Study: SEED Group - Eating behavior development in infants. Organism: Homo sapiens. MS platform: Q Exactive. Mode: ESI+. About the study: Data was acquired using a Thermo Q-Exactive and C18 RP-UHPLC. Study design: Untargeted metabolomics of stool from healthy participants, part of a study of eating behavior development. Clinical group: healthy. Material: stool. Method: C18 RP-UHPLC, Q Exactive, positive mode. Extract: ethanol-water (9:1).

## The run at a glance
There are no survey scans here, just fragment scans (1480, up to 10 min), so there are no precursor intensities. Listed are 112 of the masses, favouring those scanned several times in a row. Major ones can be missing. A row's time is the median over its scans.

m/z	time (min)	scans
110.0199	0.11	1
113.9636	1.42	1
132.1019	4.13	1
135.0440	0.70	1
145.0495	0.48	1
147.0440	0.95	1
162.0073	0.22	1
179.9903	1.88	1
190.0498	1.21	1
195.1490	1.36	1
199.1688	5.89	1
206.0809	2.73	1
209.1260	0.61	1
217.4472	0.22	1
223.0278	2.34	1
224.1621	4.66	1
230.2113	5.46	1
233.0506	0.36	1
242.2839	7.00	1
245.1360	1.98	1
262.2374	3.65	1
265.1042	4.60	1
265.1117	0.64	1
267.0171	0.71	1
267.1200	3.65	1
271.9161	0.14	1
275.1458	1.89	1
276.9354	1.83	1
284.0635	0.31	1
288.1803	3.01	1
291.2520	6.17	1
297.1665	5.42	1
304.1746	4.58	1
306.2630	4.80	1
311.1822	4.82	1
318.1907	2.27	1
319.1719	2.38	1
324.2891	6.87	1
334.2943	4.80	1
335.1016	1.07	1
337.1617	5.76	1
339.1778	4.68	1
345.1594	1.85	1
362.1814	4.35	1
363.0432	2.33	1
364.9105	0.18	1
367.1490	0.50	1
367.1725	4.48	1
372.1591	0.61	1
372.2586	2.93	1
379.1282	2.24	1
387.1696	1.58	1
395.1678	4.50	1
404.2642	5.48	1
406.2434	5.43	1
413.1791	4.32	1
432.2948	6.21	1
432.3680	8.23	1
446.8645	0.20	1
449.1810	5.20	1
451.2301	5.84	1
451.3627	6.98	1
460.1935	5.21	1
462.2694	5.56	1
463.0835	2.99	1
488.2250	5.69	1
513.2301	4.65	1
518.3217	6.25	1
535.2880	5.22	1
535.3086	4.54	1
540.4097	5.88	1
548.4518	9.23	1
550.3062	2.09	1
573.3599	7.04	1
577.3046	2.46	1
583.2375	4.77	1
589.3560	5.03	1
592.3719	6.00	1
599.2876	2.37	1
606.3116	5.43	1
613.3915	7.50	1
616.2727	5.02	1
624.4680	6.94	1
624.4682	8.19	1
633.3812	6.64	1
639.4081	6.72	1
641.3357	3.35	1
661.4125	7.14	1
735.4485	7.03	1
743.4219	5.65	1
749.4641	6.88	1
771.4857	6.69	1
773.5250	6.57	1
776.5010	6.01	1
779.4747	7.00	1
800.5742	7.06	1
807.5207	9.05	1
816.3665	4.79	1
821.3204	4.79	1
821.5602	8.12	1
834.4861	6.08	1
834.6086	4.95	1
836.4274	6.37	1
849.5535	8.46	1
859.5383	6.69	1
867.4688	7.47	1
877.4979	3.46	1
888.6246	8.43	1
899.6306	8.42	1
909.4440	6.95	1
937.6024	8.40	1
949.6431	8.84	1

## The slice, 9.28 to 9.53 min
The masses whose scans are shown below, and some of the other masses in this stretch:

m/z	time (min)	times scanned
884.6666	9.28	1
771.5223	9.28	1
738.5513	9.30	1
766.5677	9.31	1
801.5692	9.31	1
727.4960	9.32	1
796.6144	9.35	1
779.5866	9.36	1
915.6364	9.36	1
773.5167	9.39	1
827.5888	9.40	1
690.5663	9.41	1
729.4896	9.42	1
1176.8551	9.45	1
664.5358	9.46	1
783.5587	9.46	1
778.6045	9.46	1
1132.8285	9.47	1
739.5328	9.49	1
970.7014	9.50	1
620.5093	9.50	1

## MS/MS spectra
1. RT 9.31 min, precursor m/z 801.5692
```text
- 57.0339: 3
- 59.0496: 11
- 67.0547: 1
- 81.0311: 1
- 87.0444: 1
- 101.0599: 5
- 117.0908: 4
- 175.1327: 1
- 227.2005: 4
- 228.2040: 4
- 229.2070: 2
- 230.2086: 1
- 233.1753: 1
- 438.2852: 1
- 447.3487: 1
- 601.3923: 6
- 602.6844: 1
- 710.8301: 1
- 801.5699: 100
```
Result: [M+Na]+ of C42H82O12; a weak lead is CCCCCCCCCCCC(=O)OCCOCCOCCOCCOCCOCCOCCOCCOCCOC(=O)CCCCCCCCCCC or something close to it. This ion alone may not settle the call. Estimated probability 0.54.
Peak assignments:
- 57.0339 = C3H5O+
- 59.0496 = C3H7O+
- 67.0547 = C5H7+
- 81.0311 = C3H6NaO+
- 87.0444 = C4H7O2+
- 101.0599 = C5H9O2+
- 117.0908 = C6H13O2+
- 175.1327 = C9H19O3+
- 227.2005 = C14H27O2+
- 233.1753 = C12H25O4+
- 601.3923 = C30H58NaO10+
- 801.5699 = C42H82NaO12+ (precursor)

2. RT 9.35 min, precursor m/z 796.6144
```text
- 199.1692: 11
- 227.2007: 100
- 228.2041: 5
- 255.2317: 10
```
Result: Comes out with scan 1, and together they fit one molecule, C42H82O12, as [M+Na]+ there and [M+NH4]+ here. [M+NH4]+ of C42H82O12; a weak lead is CCCCCCCCCCCC(=O)OCCOCCOCCOCCOCCOCCOCCOCCOCCOC(=O)CCCCCCCCCCC or something close to it. Estimated probability 0.59.
Peak assignments:
- 199.1692 = C12H23O2+
- 227.2007 = C14H27O2+
- 255.2317 = C16H31O2+

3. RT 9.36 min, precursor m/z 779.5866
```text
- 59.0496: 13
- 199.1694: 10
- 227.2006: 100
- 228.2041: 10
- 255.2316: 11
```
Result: Appears at about the same time as scan 1, and together they fit one molecule, C42H82O12, as [M+Na]+ there and [M+H]+ here. The ion is then C42H83O12+.
Peak assignments:
- 59.0496 = C3H7O+
- 199.1694 = C12H23O2+
- 227.2006 = C14H27O2+
- 255.2316 = C16H31O2+

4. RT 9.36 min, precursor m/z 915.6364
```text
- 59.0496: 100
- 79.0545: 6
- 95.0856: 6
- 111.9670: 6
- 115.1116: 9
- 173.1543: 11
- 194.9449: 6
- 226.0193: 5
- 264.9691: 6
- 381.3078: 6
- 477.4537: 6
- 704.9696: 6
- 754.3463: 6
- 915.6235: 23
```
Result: By mass alone: 115.1116 C7H15O+, 95.0856 C7H11+, 79.0545 C6H7+, 59.0496 C3H7O+.

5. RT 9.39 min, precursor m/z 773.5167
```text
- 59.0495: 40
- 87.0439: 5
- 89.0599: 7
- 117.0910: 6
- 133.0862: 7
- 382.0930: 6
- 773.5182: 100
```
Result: Ion C40H78KO11+, likely [M+K]+ of C40H78O11; structure open. This ion alone may not settle the call. Estimated probability 0.79.
Peak assignments:
- 59.0495 = C3H7O+
- 87.0439 = C4H7O2+
- 117.0910 = C6H13O2+
- 773.5182 = C40H78KO11+ (precursor)

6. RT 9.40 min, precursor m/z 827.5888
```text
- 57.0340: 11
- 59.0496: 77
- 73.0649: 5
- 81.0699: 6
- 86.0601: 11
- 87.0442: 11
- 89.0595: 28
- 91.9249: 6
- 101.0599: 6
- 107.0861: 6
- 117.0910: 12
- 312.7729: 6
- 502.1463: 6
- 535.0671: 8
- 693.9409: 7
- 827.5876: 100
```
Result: By mass alone: 117.0910 C6H13O2+, 107.0861 C8H11+, 101.0599 C5H9O2+, 89.0595 C4H9O2+, 87.0442 C4H7O2+, 86.0601 C4H8NO+, 81.0699 C6H9+, 73.0649 C4H9O+, 59.0496 C3H7O+, 57.0340 C3H5O+.

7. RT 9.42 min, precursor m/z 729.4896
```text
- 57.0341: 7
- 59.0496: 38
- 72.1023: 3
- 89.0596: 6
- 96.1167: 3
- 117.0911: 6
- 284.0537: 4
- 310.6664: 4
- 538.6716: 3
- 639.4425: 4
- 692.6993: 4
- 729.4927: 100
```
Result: Ion formula probably C38H74KO10+. This ion alone may not settle the call. Estimated probability 0.55.
Peak assignments:
- 57.0341 = C3H5O+
- 59.0496 = C3H7O+
- 117.0911 = C6H13O2+
- 729.4927 = C38H74KO10+ (precursor)

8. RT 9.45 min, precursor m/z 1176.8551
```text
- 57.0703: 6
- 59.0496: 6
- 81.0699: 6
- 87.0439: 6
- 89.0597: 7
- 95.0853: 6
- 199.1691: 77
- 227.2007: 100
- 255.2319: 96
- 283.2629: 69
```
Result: By mass alone: 95.0853 C7H11+, 89.0597 C4H9O2+, 87.0439 C4H7O2+, 81.0699 C6H9+, 59.0496 C3H7O+, 57.0703 C4H9+.

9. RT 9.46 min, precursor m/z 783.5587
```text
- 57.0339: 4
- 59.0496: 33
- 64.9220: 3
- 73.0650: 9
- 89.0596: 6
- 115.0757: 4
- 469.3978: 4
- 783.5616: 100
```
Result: By mass alone: 115.0757 C6H11O2+, 89.0596 C4H9O2+, 73.0650 C4H9O+, 59.0496 C3H7O+, 57.0339 C3H5O+.

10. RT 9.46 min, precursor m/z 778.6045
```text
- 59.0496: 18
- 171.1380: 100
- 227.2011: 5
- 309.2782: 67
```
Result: By mass alone: 171.1380 C10H19O2+, 59.0496 C3H7O+.

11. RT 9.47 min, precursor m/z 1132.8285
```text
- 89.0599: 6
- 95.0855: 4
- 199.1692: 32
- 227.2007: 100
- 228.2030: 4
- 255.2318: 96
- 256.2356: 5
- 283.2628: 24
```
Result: Ion formula probably C58H118NO19+. Estimated probability 0.54.
Peak assignments:
- 89.0599 = C4H9O2+
- 95.0855 = C7H11+
- 199.1692 = C12H23O2+
- 227.2007 = C14H27O2+
- 255.2318 = C16H31O2+
- 283.2628 = C18H35O2+
Possible structures for C58H114O19 [M+NH4]+ (probability):
- CCCCCCCCCCCCCC(=O)OCCOCCOCCOCCOCCOCCOCCOCCOCCOCCOCCOCCOCCOCCOCCOCCOC(=O)CCCCCCCCCCC (in silico) (16%)
- not listed (84%)

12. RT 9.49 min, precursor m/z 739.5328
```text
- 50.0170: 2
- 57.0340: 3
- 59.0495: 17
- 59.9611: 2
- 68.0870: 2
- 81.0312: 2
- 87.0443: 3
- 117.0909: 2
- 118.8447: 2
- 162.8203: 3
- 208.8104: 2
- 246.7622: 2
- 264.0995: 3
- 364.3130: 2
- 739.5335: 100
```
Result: Ion C40H76NaO10+, likely [M+Na]+ of C40H76O10; structure open. This ion alone may not settle the call. Estimated probability 0.72.
Peak assignments:
- 57.0340 = C3H5O+
- 59.0495 = C3H7O+
- 81.0312 = C3H6NaO+
- 87.0443 = C4H7O2+
- 117.0909 = C6H13O2+
- 264.0995 = C14H16O5+•
- 364.3130 = C27H40+•
- 739.5335 = C40H76NaO10+ (precursor)

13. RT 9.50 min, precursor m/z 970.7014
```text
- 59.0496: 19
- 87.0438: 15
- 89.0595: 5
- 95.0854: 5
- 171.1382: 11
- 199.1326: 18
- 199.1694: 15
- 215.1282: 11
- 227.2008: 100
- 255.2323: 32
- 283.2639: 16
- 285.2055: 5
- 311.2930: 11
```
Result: By mass alone: 171.1382 C10H19O2+, 87.0438 C4H7O2+, 59.0496 C3H7O+.

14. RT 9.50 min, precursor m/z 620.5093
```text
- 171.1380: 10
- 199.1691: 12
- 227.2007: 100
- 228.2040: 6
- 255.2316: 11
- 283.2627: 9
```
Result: Composition C34H70NO8+; not identified further. Estimated probability 0.99. Class: Fatty Acyls.
Peak assignments:
- 171.1380 = C10H19O2+
- 199.1691 = C12H23O2+
- 227.2007 = C14H27O2+
- 255.2316 = C16H31O2+
- 283.2627 = C18H35O2+

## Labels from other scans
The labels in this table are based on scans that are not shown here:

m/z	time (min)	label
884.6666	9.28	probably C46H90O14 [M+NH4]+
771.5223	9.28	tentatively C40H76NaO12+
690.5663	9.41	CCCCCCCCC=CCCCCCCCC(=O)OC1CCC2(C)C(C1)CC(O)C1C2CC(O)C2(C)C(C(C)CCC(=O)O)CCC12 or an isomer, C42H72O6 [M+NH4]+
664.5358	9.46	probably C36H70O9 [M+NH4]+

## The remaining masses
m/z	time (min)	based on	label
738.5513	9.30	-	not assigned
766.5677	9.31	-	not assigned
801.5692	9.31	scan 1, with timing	probably [M+Na]+ of the molecule that gives 796.6144 (C42H82O12), usually a lab contaminant
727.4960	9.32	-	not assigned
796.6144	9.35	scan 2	tentatively CCCCCCCCCCCC(=O)OCCOCCOCCOCCOCCOCCOCCOCCOCCOC(=O)CCCCCCCCCCC or an isomer, C42H82O12 [M+NH4]+, usually a lab contaminant
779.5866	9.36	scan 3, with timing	probably [M+H]+ of the molecule that gives 796.6144 (C42H82O12), usually a lab contaminant
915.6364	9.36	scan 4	not assigned
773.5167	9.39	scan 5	probably C40H78O11 [M+K]+
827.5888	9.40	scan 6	not assigned
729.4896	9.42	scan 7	tentatively C38H74KO10+
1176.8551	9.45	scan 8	not assigned
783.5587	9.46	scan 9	not assigned
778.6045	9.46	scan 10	not assigned
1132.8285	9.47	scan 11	tentatively C58H118NO19+
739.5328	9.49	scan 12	probably C40H76O10 [M+Na]+
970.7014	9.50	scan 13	not assigned
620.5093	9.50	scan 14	C34H70NO8+

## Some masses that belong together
- At 9.35 min, 3 masses probably come from one molecule, tentatively CCCCCCCCCCCC(=O)OCCOCCOCCOCCOCCOCCOCCOCCOCCOC(=O)CCCCCCCCCCC or an isomer (C42H82O12), usually a lab contaminant: 796.6144 [M+NH4]+, 779.5866 [M+H]+ and 801.5692 [M+Na]+.